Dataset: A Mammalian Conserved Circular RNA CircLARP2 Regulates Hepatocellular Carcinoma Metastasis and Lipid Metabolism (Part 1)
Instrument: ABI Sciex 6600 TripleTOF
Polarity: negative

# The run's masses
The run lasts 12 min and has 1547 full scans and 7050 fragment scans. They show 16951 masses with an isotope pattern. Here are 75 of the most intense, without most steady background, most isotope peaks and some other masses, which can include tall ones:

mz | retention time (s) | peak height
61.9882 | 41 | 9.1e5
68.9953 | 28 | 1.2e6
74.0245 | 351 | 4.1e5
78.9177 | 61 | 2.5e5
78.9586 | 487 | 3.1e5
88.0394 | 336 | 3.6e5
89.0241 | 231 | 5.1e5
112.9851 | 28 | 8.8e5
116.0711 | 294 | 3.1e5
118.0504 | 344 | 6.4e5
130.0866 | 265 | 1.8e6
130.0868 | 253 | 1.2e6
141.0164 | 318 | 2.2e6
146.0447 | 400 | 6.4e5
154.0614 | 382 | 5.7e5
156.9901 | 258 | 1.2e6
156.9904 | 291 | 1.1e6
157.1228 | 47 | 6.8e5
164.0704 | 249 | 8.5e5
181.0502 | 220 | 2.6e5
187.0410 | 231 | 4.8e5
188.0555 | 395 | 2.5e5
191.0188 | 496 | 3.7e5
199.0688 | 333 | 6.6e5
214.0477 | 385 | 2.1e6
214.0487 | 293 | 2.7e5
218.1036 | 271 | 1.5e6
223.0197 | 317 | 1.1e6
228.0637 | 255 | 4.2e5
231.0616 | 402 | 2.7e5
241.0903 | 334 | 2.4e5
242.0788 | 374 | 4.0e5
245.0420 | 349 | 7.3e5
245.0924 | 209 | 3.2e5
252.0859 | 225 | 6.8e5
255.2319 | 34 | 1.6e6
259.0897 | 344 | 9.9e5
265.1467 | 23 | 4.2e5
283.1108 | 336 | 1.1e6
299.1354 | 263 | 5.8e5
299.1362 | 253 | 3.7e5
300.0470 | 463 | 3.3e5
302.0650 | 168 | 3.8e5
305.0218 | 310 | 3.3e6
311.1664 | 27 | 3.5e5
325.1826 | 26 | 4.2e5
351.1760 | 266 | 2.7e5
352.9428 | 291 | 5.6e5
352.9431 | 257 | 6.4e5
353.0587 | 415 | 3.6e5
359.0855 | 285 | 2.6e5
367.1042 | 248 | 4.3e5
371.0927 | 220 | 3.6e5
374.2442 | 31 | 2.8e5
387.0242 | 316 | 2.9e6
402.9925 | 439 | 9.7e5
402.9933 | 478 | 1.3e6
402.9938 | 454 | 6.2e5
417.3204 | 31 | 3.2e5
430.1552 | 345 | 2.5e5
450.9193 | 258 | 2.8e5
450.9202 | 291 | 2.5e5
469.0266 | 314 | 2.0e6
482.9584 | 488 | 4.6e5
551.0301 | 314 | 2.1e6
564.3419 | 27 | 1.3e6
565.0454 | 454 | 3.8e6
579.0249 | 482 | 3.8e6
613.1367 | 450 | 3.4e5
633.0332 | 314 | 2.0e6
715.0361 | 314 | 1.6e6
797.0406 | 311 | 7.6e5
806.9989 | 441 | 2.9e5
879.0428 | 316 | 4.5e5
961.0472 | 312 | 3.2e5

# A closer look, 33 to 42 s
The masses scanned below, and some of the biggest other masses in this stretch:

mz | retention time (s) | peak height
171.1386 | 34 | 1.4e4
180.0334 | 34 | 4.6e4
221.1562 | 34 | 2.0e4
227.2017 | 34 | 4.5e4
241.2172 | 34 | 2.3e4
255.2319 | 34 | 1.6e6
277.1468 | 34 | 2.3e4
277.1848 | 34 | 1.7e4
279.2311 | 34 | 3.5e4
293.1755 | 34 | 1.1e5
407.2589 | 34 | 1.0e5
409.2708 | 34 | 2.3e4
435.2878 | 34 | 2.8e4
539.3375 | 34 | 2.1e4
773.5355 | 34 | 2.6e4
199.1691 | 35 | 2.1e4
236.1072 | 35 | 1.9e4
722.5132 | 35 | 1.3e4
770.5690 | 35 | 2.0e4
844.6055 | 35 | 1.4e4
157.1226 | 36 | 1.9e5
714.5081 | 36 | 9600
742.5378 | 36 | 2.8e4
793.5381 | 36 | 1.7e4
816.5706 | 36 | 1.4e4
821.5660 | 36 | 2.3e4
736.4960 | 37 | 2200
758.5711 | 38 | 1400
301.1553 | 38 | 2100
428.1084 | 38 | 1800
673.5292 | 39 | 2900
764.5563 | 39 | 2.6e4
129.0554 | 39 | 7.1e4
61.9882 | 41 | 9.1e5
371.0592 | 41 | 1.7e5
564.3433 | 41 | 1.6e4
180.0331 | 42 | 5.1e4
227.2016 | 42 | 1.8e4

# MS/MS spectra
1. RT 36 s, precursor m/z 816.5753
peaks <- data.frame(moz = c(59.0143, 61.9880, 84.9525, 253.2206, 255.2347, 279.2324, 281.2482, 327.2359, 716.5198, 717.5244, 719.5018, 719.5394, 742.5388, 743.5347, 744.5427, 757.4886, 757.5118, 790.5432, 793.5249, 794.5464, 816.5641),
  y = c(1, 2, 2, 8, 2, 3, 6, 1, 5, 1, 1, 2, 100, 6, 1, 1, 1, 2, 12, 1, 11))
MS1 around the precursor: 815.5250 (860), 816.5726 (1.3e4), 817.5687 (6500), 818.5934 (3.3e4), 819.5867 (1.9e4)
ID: Ion formula C44H83NO10P-; adduct and structure open.
Peak formulas, by exact mass: 281.2482 C18H33O2- | 716.5198 C39H75NO8P- | 742.5388 C41H77NO8P-

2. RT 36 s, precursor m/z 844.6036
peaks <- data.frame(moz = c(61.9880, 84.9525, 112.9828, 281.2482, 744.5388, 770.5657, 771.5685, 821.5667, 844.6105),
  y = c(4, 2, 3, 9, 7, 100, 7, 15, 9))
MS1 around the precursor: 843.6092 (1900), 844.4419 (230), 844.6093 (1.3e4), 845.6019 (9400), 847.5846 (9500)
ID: Probably PC 36:2, C44H84NO8P, as [M+CH3COO]-.
Peak formulas, by exact mass: 281.2482 C18H33O2- | 770.5657 C43H81NO8P- | 844.6105 C46H87NO10P- precursor

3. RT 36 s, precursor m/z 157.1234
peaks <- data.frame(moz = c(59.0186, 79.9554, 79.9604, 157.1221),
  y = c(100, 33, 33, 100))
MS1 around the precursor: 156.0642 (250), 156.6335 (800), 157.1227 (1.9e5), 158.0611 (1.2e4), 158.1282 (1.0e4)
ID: Ion formula probably C9H17O2-. Some main peaks are unassigned, so the spectrum may be mixed.

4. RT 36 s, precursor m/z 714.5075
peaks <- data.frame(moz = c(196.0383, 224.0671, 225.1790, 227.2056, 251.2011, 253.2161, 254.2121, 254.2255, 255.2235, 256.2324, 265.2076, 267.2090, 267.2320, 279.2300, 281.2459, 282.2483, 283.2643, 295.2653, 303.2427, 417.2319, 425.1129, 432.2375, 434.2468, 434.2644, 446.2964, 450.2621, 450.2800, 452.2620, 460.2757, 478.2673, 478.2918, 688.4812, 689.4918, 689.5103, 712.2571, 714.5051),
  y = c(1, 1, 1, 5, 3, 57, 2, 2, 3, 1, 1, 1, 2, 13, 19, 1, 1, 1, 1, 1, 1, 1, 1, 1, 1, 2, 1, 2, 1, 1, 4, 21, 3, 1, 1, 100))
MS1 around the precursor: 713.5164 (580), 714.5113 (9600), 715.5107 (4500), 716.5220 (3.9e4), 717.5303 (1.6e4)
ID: Level 3: PE 16:1_18:1 | C39H74NO8P | [M-H]-. Chain lengths come from the fragments; sn-positions and double-bond positions are open.
Peak formulas, by exact mass: 251.2011 C16H27O2- | 253.2161 C16H29O2- | 281.2459 C18H33O2- | 478.2918 C23H45NO7P- | 714.5051 C39H73NO8P- precursor

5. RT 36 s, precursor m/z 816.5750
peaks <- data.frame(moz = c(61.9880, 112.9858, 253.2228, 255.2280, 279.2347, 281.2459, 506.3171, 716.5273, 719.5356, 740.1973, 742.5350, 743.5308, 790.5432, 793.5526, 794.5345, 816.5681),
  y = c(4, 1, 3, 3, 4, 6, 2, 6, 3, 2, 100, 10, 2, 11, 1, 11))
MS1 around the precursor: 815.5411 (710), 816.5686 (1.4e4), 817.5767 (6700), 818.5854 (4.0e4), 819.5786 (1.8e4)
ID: Ion formula C44H83NO10P-; adduct and structure open. Likely class: Glycerophospholipids.
Peak formulas, by exact mass: 281.2459 C18H33O2- | 742.5350 C41H77NO8P- | 816.5681 C44H83NO10P- precursor

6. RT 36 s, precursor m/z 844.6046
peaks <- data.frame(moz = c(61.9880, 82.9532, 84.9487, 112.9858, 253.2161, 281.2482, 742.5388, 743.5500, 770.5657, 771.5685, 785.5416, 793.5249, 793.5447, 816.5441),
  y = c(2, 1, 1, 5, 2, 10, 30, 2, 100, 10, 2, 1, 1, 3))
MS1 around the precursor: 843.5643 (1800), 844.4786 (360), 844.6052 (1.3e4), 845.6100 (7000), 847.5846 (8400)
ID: Probably PC 36:2, C44H84NO8P, as [M+CH3COO]-.
Peak formulas, by exact mass: 281.2482 C18H33O2- | 742.5388 C41H77NO8P- | 770.5657 C43H81NO8P-

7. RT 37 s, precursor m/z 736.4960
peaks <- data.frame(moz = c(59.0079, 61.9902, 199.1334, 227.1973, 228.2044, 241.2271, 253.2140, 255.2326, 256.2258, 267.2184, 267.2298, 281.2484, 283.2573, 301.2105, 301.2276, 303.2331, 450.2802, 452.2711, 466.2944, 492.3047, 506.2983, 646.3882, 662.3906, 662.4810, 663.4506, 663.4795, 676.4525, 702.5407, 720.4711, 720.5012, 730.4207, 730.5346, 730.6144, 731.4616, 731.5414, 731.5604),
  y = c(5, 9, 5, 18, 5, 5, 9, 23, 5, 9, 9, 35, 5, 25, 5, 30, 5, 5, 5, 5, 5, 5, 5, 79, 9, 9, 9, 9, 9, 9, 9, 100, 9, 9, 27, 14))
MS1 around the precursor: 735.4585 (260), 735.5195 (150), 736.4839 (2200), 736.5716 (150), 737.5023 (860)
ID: Ion formula probably C39H72NNaO8P-. This ion alone may not settle the call.
Peak formulas, by exact mass: 199.1334 C11H19O3- | 253.2140 C14H30NaO2- | 255.2326 C16H31O2- | 256.2258 C15H30NO2- | 267.2298 C15H32NaO2- | 492.3047 C22H48NNaO7P- | 662.4810 C35H69NO8P-

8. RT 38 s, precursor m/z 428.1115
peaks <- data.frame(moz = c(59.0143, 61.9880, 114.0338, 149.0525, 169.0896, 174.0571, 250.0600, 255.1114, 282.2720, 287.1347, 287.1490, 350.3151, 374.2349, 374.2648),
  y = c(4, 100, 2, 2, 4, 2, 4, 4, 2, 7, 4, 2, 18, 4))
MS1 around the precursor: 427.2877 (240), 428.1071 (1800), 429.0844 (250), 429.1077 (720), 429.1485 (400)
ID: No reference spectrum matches. Candidate ion formulas, none certain: C19H23ClNO8-, score 0.32; C18H23NO9P-, score 0.26; C17H22N3O8S-, score 0.10.

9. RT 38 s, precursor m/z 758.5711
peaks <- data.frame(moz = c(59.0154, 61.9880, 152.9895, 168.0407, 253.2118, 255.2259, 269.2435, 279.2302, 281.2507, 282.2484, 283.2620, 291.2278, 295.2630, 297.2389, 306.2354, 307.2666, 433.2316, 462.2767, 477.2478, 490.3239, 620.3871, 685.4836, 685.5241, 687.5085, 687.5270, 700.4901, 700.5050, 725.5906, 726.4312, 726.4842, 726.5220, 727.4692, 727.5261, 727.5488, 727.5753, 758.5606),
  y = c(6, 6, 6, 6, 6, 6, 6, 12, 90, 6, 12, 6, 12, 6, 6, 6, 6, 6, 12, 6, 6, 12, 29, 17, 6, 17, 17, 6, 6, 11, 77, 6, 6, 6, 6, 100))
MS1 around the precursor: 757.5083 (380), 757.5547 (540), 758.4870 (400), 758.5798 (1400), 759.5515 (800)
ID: Tentatively the lipid PE 37:1 (C42H82NO8P, [M-H]-).
Peak formulas, by exact mass: 281.2507 C18H33O2- | 283.2620 C18H35O2- | 295.2630 C19H35O2- | 307.2666 C20H35O2- | 685.4836 C38H70O8P- | 687.5085 C42H72O5P- | 700.4901 C38H71NO8P-

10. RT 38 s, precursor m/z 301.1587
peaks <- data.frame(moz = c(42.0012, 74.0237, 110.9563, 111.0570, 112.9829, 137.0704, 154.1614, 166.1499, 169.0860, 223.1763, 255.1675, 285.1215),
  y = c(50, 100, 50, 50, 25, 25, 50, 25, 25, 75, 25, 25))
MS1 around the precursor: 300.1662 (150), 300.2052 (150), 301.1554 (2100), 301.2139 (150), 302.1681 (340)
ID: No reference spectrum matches. No formula scored well. Small ions: 154.1614 C10H20N-, 111.0570 C5H7N2O-, 74.0237 C2H4NO2-. Possible markers: 74.0237 (glycinate).

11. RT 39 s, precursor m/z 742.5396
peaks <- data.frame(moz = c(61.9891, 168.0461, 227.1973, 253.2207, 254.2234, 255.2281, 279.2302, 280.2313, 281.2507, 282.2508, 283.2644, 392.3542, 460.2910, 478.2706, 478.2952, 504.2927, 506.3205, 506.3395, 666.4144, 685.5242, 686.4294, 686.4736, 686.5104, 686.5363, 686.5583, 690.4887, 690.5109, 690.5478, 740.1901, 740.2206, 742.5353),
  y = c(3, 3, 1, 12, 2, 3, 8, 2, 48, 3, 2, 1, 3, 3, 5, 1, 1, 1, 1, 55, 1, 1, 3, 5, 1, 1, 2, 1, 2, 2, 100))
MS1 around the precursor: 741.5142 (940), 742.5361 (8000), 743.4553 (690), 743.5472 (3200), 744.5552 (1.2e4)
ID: Ion formula C41H77NO8P-; adduct and structure open.

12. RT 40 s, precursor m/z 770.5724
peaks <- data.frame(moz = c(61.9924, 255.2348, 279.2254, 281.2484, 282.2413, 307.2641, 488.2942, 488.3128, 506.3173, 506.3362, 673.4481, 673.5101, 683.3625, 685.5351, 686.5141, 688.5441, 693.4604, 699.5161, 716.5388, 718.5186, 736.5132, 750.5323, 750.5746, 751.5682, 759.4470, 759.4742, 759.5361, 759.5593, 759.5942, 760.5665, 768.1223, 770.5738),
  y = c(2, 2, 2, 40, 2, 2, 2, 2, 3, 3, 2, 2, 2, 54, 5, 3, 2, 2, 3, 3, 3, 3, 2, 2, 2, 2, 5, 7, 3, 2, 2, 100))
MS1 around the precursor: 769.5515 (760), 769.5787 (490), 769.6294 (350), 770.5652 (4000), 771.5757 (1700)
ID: Comes out with scan 2, which has this ion among its fragments, so it may be a piece formed before the scan. From this scan alone: Ion formula probably C43H81NO8P-. This ion alone may not settle the call.

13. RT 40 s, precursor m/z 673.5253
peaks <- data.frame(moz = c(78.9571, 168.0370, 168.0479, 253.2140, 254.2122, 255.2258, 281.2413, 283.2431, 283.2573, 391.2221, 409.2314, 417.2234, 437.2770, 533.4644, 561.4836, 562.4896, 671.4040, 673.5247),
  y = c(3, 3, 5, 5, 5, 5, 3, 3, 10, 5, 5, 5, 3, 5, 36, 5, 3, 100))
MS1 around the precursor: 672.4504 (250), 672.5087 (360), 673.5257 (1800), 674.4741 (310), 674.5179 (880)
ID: Ion formula probably C37H74N2O6P-. A better scan would help confirm this.

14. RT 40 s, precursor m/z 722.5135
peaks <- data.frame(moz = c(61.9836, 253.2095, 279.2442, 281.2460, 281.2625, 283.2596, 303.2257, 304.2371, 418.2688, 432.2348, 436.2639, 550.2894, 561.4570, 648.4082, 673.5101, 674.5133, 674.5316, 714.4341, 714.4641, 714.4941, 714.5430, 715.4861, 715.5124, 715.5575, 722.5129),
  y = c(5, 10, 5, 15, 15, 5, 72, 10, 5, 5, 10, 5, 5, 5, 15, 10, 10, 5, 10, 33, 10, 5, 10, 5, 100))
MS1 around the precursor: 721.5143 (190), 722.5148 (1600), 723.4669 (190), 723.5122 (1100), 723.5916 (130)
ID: Probably PE O-36:5, C41H74NO7P, as [M-H]-.

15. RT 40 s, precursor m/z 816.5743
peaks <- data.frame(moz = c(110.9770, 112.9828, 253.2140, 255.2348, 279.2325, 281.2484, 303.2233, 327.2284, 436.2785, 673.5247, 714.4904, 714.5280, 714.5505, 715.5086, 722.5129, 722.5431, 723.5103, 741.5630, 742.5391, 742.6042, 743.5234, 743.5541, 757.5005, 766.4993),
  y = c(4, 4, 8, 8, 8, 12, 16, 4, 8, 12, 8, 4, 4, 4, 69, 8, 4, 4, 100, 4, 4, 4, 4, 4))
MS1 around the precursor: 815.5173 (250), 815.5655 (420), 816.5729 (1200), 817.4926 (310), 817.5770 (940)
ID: Ion formula C44H83NO10P-; adduct and structure open. Likely class: Glycerophospholipids.
Peak formulas, by exact mass: 255.2348 C16H31O2- | 279.2325 C18H31O2- | 281.2484 C18H33O2- | 714.4904 C42H69NO6P- | 722.5129 C41H73NO7P- | 722.5431 C42H77NO6P- | 742.5391 C41H77NO8P-

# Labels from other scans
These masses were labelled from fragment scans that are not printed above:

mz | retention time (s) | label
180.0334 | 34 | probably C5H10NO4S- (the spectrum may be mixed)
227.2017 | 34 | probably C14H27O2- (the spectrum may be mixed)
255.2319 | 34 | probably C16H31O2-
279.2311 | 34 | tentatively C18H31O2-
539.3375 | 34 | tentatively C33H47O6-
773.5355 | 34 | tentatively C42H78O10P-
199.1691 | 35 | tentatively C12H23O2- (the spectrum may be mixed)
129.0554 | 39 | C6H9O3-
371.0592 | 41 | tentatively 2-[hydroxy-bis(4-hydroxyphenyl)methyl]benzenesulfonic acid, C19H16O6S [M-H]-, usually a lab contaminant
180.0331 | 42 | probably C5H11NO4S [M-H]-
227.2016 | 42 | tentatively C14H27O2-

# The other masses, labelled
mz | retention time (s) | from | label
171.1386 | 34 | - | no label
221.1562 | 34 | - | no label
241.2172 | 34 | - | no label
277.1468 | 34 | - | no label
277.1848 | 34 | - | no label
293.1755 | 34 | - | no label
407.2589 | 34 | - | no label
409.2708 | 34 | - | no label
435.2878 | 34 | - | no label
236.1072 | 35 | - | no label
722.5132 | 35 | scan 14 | likely PE O-36:5, C41H74NO7P [M-H]-
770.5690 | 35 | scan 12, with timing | C43H81NO8P-, probably an in-source fragment of the molecule that gives 844.6055 (likely PC 36:2)
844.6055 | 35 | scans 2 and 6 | likely PC 36:2, C44H84NO8P [M+CH3COO]-
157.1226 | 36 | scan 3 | tentatively C9H17O2- (the spectrum may be mixed)
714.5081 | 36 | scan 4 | PE 16:1_18:1, C39H74NO8P [M-H]-
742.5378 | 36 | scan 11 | probably C41H77NO8P-
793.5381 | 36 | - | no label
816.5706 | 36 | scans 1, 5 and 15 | C44H83NO10P-
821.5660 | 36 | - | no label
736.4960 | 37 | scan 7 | tentatively C39H72NNaO8P-
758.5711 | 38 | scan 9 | tentatively PE 37:1, C42H82NO8P [M-H]-
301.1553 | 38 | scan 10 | no label
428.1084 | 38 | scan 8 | no label
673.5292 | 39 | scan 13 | tentatively C37H74N2O6P-
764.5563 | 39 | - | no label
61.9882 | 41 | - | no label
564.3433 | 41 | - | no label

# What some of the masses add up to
- At 35 s, 2 masses probably come from one molecule, likely PC 36:2 (C44H84NO8P): 844.6055 [M+CH3COO]- and 770.5690 fragment.